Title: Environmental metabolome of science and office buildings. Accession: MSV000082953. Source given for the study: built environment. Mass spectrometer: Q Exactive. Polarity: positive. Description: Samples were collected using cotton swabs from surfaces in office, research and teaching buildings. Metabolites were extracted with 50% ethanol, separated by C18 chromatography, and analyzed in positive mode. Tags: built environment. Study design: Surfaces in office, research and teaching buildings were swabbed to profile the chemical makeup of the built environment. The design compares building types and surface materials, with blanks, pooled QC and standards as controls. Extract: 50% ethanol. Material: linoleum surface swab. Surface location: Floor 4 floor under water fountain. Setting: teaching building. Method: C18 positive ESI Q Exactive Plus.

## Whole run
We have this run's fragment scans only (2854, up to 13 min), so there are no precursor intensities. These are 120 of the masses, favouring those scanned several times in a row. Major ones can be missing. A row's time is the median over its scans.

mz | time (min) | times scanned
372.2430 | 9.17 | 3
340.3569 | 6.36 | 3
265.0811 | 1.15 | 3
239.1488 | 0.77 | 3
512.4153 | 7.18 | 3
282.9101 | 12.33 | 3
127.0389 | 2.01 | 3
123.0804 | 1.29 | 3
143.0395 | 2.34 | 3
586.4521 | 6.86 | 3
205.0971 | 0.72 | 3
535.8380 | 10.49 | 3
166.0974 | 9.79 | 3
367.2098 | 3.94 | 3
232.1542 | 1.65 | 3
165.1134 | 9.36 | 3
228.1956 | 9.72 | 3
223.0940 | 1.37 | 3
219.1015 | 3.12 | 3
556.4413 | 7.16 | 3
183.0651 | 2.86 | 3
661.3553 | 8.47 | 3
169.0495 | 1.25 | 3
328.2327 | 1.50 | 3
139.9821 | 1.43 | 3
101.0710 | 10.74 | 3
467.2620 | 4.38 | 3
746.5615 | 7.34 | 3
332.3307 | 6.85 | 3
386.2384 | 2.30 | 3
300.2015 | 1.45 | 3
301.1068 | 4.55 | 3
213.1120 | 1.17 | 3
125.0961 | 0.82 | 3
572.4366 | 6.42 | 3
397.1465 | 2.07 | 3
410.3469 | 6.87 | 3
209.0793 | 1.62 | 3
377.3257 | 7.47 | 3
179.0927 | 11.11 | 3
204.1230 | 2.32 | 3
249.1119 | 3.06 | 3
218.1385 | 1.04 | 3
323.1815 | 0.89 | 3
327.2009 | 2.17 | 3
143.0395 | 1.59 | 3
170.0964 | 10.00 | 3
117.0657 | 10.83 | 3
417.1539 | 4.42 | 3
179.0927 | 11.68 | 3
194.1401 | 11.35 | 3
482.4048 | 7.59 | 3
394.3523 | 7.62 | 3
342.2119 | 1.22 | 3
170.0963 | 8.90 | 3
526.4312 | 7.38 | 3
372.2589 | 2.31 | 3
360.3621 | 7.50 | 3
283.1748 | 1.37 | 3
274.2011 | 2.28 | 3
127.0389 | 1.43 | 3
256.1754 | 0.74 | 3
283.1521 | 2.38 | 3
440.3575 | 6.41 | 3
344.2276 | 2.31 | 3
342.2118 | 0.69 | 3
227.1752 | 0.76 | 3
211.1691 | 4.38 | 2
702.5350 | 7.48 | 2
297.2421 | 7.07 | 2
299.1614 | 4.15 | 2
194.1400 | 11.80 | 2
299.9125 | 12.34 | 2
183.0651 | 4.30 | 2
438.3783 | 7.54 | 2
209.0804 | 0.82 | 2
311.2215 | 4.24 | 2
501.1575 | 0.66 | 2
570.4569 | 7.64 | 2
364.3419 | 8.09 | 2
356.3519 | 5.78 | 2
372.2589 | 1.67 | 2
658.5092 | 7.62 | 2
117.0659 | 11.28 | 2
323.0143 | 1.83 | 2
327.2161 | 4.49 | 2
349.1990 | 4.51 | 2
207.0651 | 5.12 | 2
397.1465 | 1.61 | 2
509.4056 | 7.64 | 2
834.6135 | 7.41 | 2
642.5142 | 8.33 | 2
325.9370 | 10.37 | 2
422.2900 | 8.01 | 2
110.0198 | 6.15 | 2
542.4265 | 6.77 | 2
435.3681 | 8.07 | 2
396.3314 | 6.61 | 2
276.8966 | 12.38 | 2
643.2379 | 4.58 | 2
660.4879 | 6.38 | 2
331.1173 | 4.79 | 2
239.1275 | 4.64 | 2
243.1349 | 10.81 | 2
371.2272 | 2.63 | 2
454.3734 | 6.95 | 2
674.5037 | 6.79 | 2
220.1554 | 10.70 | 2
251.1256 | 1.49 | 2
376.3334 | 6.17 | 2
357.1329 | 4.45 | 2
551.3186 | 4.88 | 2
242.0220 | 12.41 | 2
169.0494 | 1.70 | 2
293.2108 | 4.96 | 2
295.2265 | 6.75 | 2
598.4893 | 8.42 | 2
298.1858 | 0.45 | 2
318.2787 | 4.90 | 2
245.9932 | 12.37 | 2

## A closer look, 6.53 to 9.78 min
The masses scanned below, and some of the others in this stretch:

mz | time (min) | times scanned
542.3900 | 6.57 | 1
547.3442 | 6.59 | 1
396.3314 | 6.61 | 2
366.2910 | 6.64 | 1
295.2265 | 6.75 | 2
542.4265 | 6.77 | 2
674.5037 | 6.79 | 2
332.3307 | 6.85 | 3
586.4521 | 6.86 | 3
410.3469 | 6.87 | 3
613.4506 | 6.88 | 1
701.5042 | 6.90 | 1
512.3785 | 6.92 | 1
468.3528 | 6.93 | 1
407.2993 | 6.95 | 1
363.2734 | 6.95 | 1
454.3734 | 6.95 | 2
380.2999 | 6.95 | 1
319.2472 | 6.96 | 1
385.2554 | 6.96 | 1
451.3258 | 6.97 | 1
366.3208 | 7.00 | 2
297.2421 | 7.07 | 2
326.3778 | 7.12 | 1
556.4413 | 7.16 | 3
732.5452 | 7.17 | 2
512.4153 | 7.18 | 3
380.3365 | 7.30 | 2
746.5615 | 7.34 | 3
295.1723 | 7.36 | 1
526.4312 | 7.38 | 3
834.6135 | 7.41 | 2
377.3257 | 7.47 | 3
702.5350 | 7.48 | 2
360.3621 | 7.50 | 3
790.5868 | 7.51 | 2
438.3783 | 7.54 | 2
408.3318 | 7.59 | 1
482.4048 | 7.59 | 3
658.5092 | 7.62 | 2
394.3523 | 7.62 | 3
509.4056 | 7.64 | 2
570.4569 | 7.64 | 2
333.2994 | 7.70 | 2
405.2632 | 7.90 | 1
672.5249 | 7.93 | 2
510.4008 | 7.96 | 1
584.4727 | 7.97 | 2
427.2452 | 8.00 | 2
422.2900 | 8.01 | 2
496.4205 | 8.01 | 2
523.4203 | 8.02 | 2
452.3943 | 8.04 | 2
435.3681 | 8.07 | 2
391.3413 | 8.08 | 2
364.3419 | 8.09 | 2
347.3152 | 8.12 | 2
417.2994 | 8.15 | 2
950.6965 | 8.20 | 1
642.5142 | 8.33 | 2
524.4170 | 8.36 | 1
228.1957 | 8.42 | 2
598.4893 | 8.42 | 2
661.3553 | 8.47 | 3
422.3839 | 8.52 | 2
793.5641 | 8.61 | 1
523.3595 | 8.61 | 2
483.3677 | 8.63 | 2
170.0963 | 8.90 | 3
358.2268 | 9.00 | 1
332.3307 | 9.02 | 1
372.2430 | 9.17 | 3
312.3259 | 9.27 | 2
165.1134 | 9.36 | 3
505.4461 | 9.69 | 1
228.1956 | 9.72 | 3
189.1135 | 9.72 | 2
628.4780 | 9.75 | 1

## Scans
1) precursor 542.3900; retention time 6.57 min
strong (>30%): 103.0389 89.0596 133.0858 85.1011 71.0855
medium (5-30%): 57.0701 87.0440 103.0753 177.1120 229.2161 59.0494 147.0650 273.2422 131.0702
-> [M+NH4]+ of C26H52O10; a weak lead is CCCCCCCCCCOCCOCCOCCOCCOCCOCCOCCOCC(=O)O or something close to it. Likely class: Carboxylic acids and derivatives.
Annotated peaks: 273.2422 C16H33O3+; 229.2161 C14H29O2+; 177.1120 C8H17O4+; 147.0650 C6H11O4+; 133.0858 C6H13O3+; 131.0702 C6H11O3+; 103.0753 C5H11O2+; 103.0389 C4H7O3+; 89.0596 C4H9O2+; 87.0440 C4H7O2+; 85.1011 C6H13+; 71.0855 C5H11+; 59.0494 C3H7O+; 57.0701 C4H9+

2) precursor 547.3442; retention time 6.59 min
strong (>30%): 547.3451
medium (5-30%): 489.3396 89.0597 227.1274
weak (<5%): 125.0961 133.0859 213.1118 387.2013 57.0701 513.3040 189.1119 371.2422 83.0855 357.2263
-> Comes out with scan 1, and the two masses fit one molecule, C26H52O10, as [M+NH4]+ there and [M+Na]+ here. The ion is then C26H52NaO10+.
Annotated peaks: 547.3451 C26H52NaO10+ precursor; 489.3396 C24H50NaO8+ (C2H2O2 lost); 227.1274 C12H19O4+; 213.1118 C11H17O4+; 189.1119 C9H17O4+; 133.0859 C6H13O3+; 125.0961 C8H13O+; 89.0597 C4H9O2+; 83.0855 C6H11+; 57.0701 C4H9+

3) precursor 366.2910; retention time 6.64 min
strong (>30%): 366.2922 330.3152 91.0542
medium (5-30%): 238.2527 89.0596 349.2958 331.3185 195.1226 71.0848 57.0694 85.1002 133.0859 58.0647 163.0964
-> Likely formula C23H40ClN ([M+H]+, ion C23H41ClN+). A better scan would help confirm this.
Annotated peaks: 366.2922 C23H41ClN+ precursor; 330.3152 C23H40N+ (HCl lost); 238.2527 C16H32N+ (C7H9Cl lost); 91.0542 C7H7+; 85.1002 C6H13+; 71.0848 C5H11+; 58.0647 C3H8N+; 57.0694 C4H9+

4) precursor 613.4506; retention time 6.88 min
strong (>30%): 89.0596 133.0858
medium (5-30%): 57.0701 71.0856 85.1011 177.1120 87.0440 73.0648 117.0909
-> The ion is C31H65O11+. Likely class: Organooxygen compounds.
Annotated peaks: 177.1120 C8H17O4+; 133.0858 C6H13O3+; 117.0909 C6H13O2+; 89.0596 C4H9O2+; 87.0440 C4H7O2+; 85.1011 C6H13+; 73.0648 C4H9O+; 71.0856 C5H11+; 57.0701 C4H9+

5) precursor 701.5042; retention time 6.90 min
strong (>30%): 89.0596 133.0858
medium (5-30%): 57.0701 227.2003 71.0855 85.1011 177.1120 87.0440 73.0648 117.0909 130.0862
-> The ion is C35H73O13+. Likely class: Organooxygen compounds.
Annotated peaks: 227.2003 C14H27O2+; 177.1120 C8H17O4+; 133.0858 C6H13O3+; 117.0909 C6H13O2+; 89.0596 C4H9O2+; 87.0440 C4H7O2+; 85.1011 C6H13+; 73.0648 C4H9O+; 71.0855 C5H11+; 57.0701 C4H9+

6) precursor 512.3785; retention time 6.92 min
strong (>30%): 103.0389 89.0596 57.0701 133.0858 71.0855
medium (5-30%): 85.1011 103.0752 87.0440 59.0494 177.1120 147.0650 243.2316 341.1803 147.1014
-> Likely formula C25H50O9 ([M+NH4]+, ion C25H54NO9+).
Structure candidates for C25H50O9 [M+NH4]+, most likely first: CCCCCCCCCCCOCCOCCOCCOCCOCCOCCOCC(=O)O, p=0.43; none of these, p=0.57
Annotated peaks: 341.1803 C14H29O9+ (C11H25N lost); 243.2316 C15H31O2+; 177.1120 C8H17O4+; 147.1014 C7H15O3+; 147.0650 C6H11O4+; 133.0858 C6H13O3+; 103.0752 C5H11O2+; 103.0389 C4H7O3+; 89.0596 C4H9O2+; 87.0440 C4H7O2+; 85.1011 C6H13+; 71.0855 C5H11+; 59.0494 C3H7O+; 57.0701 C4H9+

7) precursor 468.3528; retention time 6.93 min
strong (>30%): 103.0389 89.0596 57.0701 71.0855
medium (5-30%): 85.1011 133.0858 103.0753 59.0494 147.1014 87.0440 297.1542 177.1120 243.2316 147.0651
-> [M+NH4]+ of C23H46O8; a weak lead is CCCCCCCCCCCOCCOCCOCCOCCOCCOCC(=O)O or something close to it.
Annotated peaks: 297.1542 C12H25O8+ (C11H25N lost); 243.2316 C15H31O2+; 177.1120 C8H17O4+; 147.1014 C7H15O3+; 147.0651 C6H11O4+; 133.0858 C6H13O3+; 103.0753 C5H11O2+; 103.0389 C4H7O3+; 89.0596 C4H9O2+; 87.0440 C4H7O2+; 85.1011 C6H13+; 71.0855 C5H11+; 59.0494 C3H7O+; 57.0701 C4H9+

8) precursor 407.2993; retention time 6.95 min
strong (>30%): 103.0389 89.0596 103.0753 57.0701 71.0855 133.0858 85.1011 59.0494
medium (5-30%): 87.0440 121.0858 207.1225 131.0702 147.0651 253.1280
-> Likely formula C21H42O7 ([M+H]+, ion C21H43O7+). Likely class: Carboxylic acids and derivatives.
Structure candidates for C21H42O7 [M+H]+, most likely first: CCCCCCCCCCCOCCOCCOCCOCCOCC(=O)O, p=0.12; none of these, p=0.88
Annotated peaks: 253.1280 C10H21O7+ (C11H22 lost); 207.1225 C9H19O5+; 147.0651 C6H11O4+; 133.0858 C6H13O3+; 131.0702 C6H11O3+; 121.0858 C5H13O3+; 103.0753 C5H11O2+; 103.0389 C4H7O3+; 89.0596 C4H9O2+; 87.0440 C4H7O2+; 85.1011 C6H13+; 71.0855 C5H11+; 59.0494 C3H7O+; 57.0701 C4H9+

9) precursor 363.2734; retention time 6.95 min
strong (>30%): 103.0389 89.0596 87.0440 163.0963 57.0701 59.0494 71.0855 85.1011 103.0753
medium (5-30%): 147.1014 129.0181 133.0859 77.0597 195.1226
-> Likely formula C19H38O6 ([M+H]+, ion C19H39O6+).
Annotated peaks: 195.1226 C8H19O5+ (C11H20O lost); 163.0963 C7H15O4+; 147.1014 C7H15O3+; 133.0859 C6H13O3+; 129.0181 C5H5O4+; 103.0753 C5H11O2+; 103.0389 C4H7O3+; 89.0596 C4H9O2+; 87.0440 C4H7O2+; 85.1011 C6H13+; 77.0597 C3H9O2+; 71.0855 C5H11+; 59.0494 C3H7O+; 57.0701 C4H9+

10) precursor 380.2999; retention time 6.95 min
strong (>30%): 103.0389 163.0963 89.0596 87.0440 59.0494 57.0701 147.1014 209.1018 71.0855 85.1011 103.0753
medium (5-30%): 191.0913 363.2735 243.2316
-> Comes out with scan 9, and together they fit one molecule, C19H38O6, as [M+H]+ there and [M+NH4]+ here. That would make the ion C19H42NO6+.
Structure candidates for C19H38O6 [M+NH4]+, most likely first: 2-[2-[2-(2-undecoxyethoxy)ethoxy]ethoxy]acetic acid, CCCCCCCCCCCOCCOCCOCCOCC(=O)O, p=0.41; none of these, p=0.59
Annotated peaks: 363.2735 C19H39O6+ (NH3 lost); 243.2316 C15H31O2+ (C4H11NO4 lost); 209.1018 C8H17O6+ (C11H25N lost); 191.0913 C8H15O5+; 163.0963 C7H15O4+; 147.1014 C7H15O3+; 103.0753 C5H11O2+; 103.0389 C4H7O3+; 89.0596 C4H9O2+; 87.0440 C4H7O2+; 85.1011 C6H13+; 71.0855 C5H11+; 59.0494 C3H7O+; 57.0701 C4H9+

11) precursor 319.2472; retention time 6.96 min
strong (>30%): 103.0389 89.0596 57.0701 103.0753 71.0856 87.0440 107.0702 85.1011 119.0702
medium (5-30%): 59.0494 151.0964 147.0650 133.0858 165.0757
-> Ion formula probably C17H35O5+. This ion alone may not settle the call.
Annotated peaks: 165.0757 C6H13O5+ (C11H22 lost); 151.0964 C6H15O4+ (C11H20O lost); 147.0650 C6H11O4+ (C11H24O lost); 119.0702 C5H11O3+; 107.0702 C4H11O3+; 103.0753 C5H11O2+; 103.0389 C4H7O3+; 87.0440 C4H7O2+; 85.1011 C6H13+; 71.0856 C5H11+; 59.0494 C3H7O+; 57.0701 C4H9+

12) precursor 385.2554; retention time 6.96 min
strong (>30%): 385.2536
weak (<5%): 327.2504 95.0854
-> Appears at about the same time as scan 9, and the two masses fit one molecule, C19H38O6, as [M+H]+ there and [M+Na]+ here. So this ion is probably C19H38NaO6+.
Annotated peaks: 385.2536 C19H38NaO6+ precursor; 327.2504 C17H36NaO4+ (C2H2O2 lost); 95.0854 C7H11+

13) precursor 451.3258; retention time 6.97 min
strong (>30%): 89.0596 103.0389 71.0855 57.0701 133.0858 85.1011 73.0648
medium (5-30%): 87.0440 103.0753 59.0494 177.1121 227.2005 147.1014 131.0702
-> Comes out with scan 7, and the two masses fit one molecule, C23H46O8, as [M+NH4]+ there and [M+H]+ here. That would make the ion C23H47O8+.
Annotated peaks: 227.2005 C14H27O2+; 177.1121 C8H17O4+; 147.1014 C7H15O3+; 133.0858 C6H13O3+; 131.0702 C6H11O3+; 103.0753 C5H11O2+; 103.0389 C4H7O3+; 89.0596 C4H9O2+; 87.0440 C4H7O2+; 85.1011 C6H13+; 73.0648 C4H9O+; 71.0855 C5H11+; 59.0494 C3H7O+; 57.0701 C4H9+

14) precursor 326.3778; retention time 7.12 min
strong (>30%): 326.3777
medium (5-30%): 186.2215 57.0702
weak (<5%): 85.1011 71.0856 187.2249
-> The ion is C22H48N+. Likely class: Organonitrogen compounds.
Annotated peaks: 326.3777 C22H48N+ precursor; 186.2215 C12H28N+ (C10H20 lost); 85.1011 C6H13+; 71.0856 C5H11+; 57.0702 C4H9+

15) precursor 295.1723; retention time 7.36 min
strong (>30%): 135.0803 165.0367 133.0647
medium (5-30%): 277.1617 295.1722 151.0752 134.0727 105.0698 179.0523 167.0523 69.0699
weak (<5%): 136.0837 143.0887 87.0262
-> Ion formula probably C17H27O2S+.
Annotated peaks: 295.1722 C17H27O2S+ precursor; 277.1617 C17H25OS+ (H2O lost); 179.0523 C10H11OS+ (C7H16O lost); 167.0523 C9H11OS+ (C8H16O lost); 165.0367 C9H9OS+ (C8H18O lost); 151.0752 C9H11O2+ (C8H16S lost); 143.0887 C8H15S+ (C9H12O2 lost); 135.0803 C9H11O+ (C8H16OS lost); 134.0727 C9H10O+•; 133.0647 C9H9O+ (C8H18OS lost); 105.0698 C8H9+ (C9H18O2S lost); 87.0262 C4H7S+; 69.0699 C5H9+

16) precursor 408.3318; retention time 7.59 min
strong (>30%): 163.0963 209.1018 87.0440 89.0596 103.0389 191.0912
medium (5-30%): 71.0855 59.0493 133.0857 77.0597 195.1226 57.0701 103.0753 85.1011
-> Likely formula C21H42O6 ([M+NH4]+, ion C21H46NO6+). Likely class: Carboxylic acids and derivatives.
Annotated peaks: 209.1018 C8H17O6+ (C13H29N lost); 195.1226 C8H19O5+; 191.0912 C8H15O5+; 163.0963 C7H15O4+; 103.0753 C5H11O2+; 103.0389 C4H7O3+; 87.0440 C4H7O2+; 85.1011 C6H13+; 77.0597 C3H9O2+; 71.0855 C5H11+; 59.0493 C3H7O+; 57.0701 C4H9+

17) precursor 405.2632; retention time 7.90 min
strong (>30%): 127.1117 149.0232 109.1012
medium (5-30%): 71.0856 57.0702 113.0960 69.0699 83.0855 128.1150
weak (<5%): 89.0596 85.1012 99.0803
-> Likely formula C24H36O5 ([M+H]+, ion C24H37O5+). Likely class: Benzene and substituted derivatives.
Annotated peaks: 149.0232 C8H5O3+; 127.1117 C8H15O+; 113.0960 C7H13O+; 109.1012 C8H13+; 99.0803 C6H11O+; 85.1012 C6H13+; 83.0855 C6H11+; 71.0856 C5H11+; 69.0699 C5H9+; 57.0702 C4H9+

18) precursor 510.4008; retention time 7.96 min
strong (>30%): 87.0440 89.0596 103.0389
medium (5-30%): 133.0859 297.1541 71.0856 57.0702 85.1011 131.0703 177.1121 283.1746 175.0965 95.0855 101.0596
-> Likely formula C26H52O8 ([M+NH4]+, ion C26H56NO8+).
Structure candidates for C26H52O8 [M+NH4]+, most likely first: CCCCCCCCCCCCCCOCCOCCOCCOCCOCCOCC(=O)O, p=0.13; none of these, p=0.87
Annotated peaks: 297.1541 C12H25O8+; 283.1746 C12H27O7+; 177.1121 C8H17O4+; 175.0965 C8H15O4+; 133.0859 C6H13O3+; 131.0703 C6H11O3+; 103.0389 C4H7O3+; 101.0596 C5H9O2+; 95.0855 C7H11+; 89.0596 C4H9O2+; 87.0440 C4H7O2+; 85.1011 C6H13+; 71.0856 C5H11+; 57.0702 C4H9+

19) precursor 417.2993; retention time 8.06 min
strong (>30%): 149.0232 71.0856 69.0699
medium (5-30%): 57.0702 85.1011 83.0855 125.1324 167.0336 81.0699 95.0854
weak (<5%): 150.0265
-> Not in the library, but it fragments like a known compound (CC(CC(=O)OCC=CCO)C1CCC2C3CCC4CC(O)CCC4(C)C3CCC12C) offset by -16.0313 = -CH4. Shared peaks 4, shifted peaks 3. So [M+H]+ of C26H40O4. The scaffold is a hypothesis.
Annotated peaks: 167.0336 C8H7O4+; 149.0232 C8H5O3+; 125.1324 C9H17+; 85.1011 C6H13+; 83.0855 C6H11+; 71.0856 C5H11+; 69.0699 C5H9+; 57.0702 C4H9+

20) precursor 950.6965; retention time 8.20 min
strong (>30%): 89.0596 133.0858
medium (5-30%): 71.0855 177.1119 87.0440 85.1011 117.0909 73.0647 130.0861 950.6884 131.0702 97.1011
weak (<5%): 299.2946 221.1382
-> Likely formula C47H96O17 ([M+NH4]+, ion C47H100NO17+). Likely class: Organooxygen compounds.
Structure candidates for C47H96O17 [M+NH4]+, most likely first: CCCCCCCCCCCCCCCOCCOCCOCCOCCOCCOCCOCCOCCOCCOCCOCCOCCOCCOCCOCCOCCO, p=0.29; none of these, p=0.71
Annotated peaks: 950.6884 C47H100NO17+ precursor; 299.2946 C19H39O2+; 221.1382 C10H21O5+; 177.1119 C8H17O4+; 133.0858 C6H13O3+; 131.0702 C6H11O3+; 117.0909 C6H13O2+; 97.1011 C7H13+; 89.0596 C4H9O2+; 87.0440 C4H7O2+; 85.1011 C6H13+; 73.0647 C4H9O+; 71.0855 C5H11+

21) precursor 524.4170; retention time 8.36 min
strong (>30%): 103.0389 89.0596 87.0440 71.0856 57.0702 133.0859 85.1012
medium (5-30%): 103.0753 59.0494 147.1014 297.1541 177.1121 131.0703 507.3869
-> Likely formula C27H54O8 ([M+NH4]+, ion C27H58NO8+). Likely class: Carboxylic acids and derivatives.
Annotated peaks: 297.1541 C12H25O8+; 147.1014 C7H15O3+; 131.0703 C6H11O3+; 103.0753 C5H11O2+; 103.0389 C4H7O3+; 87.0440 C4H7O2+; 85.1012 C6H13+; 71.0856 C5H11+; 59.0494 C3H7O+; 57.0702 C4H9+

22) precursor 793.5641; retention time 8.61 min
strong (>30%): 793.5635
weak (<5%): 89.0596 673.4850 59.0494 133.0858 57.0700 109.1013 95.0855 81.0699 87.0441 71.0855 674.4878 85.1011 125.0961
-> Likely formula C40H82O13 ([M+Na]+, ion C40H82NaO13+). Likely class: Organooxygen compounds. This ion alone may not settle the call.
Annotated peaks: 793.5635 C40H82NaO13+ precursor; 673.4850 C35H70NaO10+ (C5H12O3 lost); 133.0858 C6H13O3+; 125.0961 C8H13O+; 109.1013 C8H13+; 95.0855 C7H11+; 89.0596 C4H9O2+; 87.0441 C4H7O2+; 85.1011 C6H13+; 81.0699 C6H9+; 71.0855 C5H11+; 59.0494 C3H7O+; 57.0700 C4H9+

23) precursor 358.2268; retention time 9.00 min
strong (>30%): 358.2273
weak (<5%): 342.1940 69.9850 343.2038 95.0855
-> Ion formula probably C24H28N3+. A better scan would help confirm this.

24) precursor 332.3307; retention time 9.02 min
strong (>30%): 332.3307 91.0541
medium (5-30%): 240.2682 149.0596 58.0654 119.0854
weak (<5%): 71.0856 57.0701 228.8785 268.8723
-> Benzyl-dimethyl-tetradecylammonium, CCCCCCCCCCCCCC[N+](C)(C)Cc1ccccc1 or a close isomer (C23H42N, [M]+). Likely class: Benzene and substituted derivatives. A better scan would help confirm this.
Annotated peaks: 332.3307 C23H42N+ precursor; 240.2682 C16H34N+ (C7H8 lost); 119.0854 C9H11+; 91.0541 C7H7+; 71.0856 C5H11+; 58.0654 C3H8N+; 57.0701 C4H9+

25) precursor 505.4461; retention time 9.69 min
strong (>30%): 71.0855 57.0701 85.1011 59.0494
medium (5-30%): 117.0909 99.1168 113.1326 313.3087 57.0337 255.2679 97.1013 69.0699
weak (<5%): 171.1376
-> Likely formula C29H60O6 ([M+H]+, ion C29H61O6+). Likely class: Organooxygen compounds.
Structure candidates for C29H60O6 [M+H]+, most likely first: CCCCCCCCCCCCCCOCC(C)OCC(C)OCC(C)OCC(C)OCC(C)O (in silico), p=0.19; CCCCCCCCCCCCCCOC(C)COC(C)COC(C)COC(C)COC(C)CO (in silico), p=0.04; none of these, p=0.77
Annotated peaks: 255.2679 C17H35O+; 171.1376 C10H19O2+; 117.0909 C6H13O2+; 113.1326 C8H17+; 99.1168 C7H15+; 97.1013 C7H13+; 85.1011 C6H13+; 71.0855 C5H11+; 69.0699 C5H9+; 59.0494 C3H7O+; 57.0701 C4H9+; 57.0337 C3H5O+

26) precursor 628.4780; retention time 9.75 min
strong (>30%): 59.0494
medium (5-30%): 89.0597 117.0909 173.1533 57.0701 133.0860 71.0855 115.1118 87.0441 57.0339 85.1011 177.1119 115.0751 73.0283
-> Ion formula probably C35H66NO8+. A better scan would help confirm this.
Annotated peaks: 173.1533 C10H21O2+; 117.0909 C6H13O2+; 115.1118 C7H15O+; 115.0751 C6H11O2+; 87.0441 C4H7O2+; 85.1011 C6H13+; 73.0283 C3H5O2+; 71.0855 C5H11+; 59.0494 C3H7O+; 57.0701 C4H9+; 57.0339 C3H5O+

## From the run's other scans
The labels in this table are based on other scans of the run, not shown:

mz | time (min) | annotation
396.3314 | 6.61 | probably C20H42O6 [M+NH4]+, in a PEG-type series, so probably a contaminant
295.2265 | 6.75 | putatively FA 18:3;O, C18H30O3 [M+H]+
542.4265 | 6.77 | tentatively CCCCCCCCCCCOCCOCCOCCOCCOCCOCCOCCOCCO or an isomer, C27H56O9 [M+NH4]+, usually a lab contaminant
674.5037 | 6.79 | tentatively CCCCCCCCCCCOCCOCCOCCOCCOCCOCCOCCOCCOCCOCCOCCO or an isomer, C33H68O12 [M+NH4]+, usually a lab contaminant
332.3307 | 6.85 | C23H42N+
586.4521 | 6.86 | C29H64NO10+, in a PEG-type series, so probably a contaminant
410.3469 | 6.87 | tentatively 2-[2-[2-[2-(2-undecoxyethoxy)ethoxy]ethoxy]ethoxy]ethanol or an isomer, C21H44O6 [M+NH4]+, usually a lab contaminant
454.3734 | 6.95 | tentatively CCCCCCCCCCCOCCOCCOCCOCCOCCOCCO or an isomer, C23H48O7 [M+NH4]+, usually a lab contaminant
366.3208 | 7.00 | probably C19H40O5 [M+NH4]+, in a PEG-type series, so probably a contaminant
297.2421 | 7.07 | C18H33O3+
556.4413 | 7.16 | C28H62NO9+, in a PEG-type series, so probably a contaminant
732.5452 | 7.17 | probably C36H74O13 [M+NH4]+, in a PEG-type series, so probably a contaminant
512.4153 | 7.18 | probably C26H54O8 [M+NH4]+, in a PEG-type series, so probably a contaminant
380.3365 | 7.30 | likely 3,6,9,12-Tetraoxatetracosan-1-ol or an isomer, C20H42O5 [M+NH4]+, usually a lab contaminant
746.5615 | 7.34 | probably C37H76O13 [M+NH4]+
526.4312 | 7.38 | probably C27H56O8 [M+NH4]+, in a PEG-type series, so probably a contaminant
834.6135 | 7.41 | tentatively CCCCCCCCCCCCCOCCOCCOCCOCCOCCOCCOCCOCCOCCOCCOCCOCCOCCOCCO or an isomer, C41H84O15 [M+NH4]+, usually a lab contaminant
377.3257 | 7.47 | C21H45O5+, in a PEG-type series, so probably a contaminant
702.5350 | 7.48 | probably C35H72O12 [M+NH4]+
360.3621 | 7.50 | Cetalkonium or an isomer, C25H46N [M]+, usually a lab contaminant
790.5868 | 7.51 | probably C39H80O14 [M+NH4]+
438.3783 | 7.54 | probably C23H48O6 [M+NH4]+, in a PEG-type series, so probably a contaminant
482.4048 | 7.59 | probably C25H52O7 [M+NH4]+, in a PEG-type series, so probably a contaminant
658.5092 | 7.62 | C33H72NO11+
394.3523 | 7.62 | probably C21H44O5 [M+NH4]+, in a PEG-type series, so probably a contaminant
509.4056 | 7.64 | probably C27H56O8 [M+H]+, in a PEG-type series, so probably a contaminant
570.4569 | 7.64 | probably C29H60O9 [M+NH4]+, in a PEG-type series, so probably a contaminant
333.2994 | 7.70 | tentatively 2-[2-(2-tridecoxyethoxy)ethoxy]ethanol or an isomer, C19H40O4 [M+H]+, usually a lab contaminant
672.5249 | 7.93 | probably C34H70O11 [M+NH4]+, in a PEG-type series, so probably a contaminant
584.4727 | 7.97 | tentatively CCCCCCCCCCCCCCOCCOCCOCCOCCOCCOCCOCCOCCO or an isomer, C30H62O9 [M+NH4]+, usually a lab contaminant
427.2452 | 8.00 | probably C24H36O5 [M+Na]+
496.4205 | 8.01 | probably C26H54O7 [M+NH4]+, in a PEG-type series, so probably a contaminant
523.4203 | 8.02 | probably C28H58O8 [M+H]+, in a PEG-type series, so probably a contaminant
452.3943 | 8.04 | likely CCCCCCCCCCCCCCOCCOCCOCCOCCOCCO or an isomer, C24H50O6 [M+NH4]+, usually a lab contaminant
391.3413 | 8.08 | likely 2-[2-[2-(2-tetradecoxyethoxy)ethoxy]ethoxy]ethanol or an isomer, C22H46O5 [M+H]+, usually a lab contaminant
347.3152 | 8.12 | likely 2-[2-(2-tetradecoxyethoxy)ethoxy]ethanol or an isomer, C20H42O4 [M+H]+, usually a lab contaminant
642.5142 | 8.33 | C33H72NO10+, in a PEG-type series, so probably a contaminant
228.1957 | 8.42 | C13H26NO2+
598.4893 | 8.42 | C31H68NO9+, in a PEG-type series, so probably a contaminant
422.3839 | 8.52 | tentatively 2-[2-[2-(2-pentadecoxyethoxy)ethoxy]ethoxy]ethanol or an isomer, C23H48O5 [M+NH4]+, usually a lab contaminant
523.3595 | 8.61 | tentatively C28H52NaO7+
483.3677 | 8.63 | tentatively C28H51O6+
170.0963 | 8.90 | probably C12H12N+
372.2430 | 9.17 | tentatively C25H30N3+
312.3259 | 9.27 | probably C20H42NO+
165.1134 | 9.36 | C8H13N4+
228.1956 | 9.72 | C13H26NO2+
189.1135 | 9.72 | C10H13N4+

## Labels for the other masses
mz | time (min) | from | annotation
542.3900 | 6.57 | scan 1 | tentatively CCCCCCCCCCOCCOCCOCCOCCOCCOCCOCCOCC(=O)O or an isomer, C26H52O10 [M+NH4]+, usually a lab contaminant
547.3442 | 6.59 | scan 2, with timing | probably [M+Na]+ of the molecule that gives 542.3900 (tentatively CCCCCCCCCCOCCOCCOCCOCCOCCOCCOCCOCC(=O)O or an isomer), usually a lab contaminant
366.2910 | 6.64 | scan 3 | probably C23H40ClN [M+H]+
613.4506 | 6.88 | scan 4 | C31H65O11+
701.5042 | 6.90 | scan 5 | C35H73O13+
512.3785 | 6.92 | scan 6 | probably C25H50O9 [M+NH4]+, in a PEG-type series, so probably a contaminant
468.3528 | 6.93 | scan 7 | tentatively CCCCCCCCCCCOCCOCCOCCOCCOCCOCC(=O)O or an isomer, C23H46O8 [M+NH4]+, usually a lab contaminant
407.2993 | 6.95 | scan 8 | probably C21H42O7 [M+H]+
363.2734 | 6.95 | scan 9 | probably C19H38O6 [M+H]+
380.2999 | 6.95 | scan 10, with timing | probably [M+NH4]+ of the molecule that gives 363.2734 (C19H38O6)
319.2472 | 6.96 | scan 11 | tentatively C17H35O5+
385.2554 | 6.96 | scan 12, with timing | probably [M+Na]+ of the molecule that gives 363.2734 (C19H38O6)
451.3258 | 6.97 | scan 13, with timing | probably [M+H]+ of the molecule that gives 468.3528 (tentatively CCCCCCCCCCCOCCOCCOCCOCCOCCOCC(=O)O or an isomer), usually a lab contaminant
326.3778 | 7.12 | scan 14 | C22H48N+
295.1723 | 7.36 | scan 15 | tentatively C17H27O2S+
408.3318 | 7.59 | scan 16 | probably C21H42O6 [M+NH4]+, in a PEG-type series, so probably a contaminant
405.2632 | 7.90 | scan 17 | probably C24H36O5 [M+H]+
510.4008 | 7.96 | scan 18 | probably C26H52O8 [M+NH4]+
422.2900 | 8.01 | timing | probably [M+NH4]+ of the molecule that gives 427.2452 (C24H36O5)
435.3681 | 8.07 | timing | probably [M+H]+ of the molecule that gives 452.3943 (likely CCCCCCCCCCCCCCOCCOCCOCCOCCOCCO or an isomer), usually a lab contaminant
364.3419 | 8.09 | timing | probably [M+NH4]+ of the molecule that gives 347.3152 (likely 2-[2-(2-tetradecoxyethoxy)ethoxy]ethanol or an isomer), usually a lab contaminant
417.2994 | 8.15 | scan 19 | probably C26H40O4 [M+H]+
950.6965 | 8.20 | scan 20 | probably C47H96O17 [M+NH4]+
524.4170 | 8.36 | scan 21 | probably C27H54O8 [M+NH4]+
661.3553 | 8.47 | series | likely a PEG-type polymer or detergent, in a series with steps of C2H4O
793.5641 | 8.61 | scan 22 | probably C40H82O13 [M+Na]+
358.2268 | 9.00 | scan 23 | tentatively C24H28N3+
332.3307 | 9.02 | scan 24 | likely Benzyl-dimethyl-tetradecylammonium or an isomer, C23H42N [M]+, usually a lab contaminant
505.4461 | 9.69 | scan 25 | probably C29H60O6 [M+H]+
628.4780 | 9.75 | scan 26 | tentatively C35H66NO8+

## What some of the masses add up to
- At 6.57 min, 2 masses probably come from one molecule, tentatively CCCCCCCCCCOCCOCCOCCOCCOCCOCCOCCOCC(=O)O or an isomer (C26H52O10), usually a lab contaminant: 542.3900 [M+NH4]+ and 547.3442 [M+Na]+.
- At 6.93 min, 2 masses probably come from one molecule, tentatively CCCCCCCCCCCOCCOCCOCCOCCOCCOCC(=O)O or an isomer (C23H46O8), usually a lab contaminant: 468.3528 [M+NH4]+ and 451.3258 [M+H]+.
- At 6.95 min, 3 masses probably come from one molecule, C19H38O6: 363.2734 [M+H]+, 385.2554 [M+Na]+ and 380.2999 [M+NH4]+.
- At 8.00 min, 2 masses probably come from one molecule, C24H36O5: 427.2452 [M+Na]+ and 422.2900 [M+NH4]+.
- At 8.04 min, 2 masses probably come from one molecule, likely CCCCCCCCCCCCCCOCCOCCOCCOCCOCCO or an isomer (C24H50O6), usually a lab contaminant: 452.3943 [M+NH4]+ and 435.3681 [M+H]+.
- At 8.12 min, 2 masses probably come from one molecule, likely 2-[2-(2-tetradecoxyethoxy)ethoxy]ethanol or an isomer (C20H42O4), usually a lab contaminant: 347.3152 [M+H]+ and 364.3419 [M+NH4]+.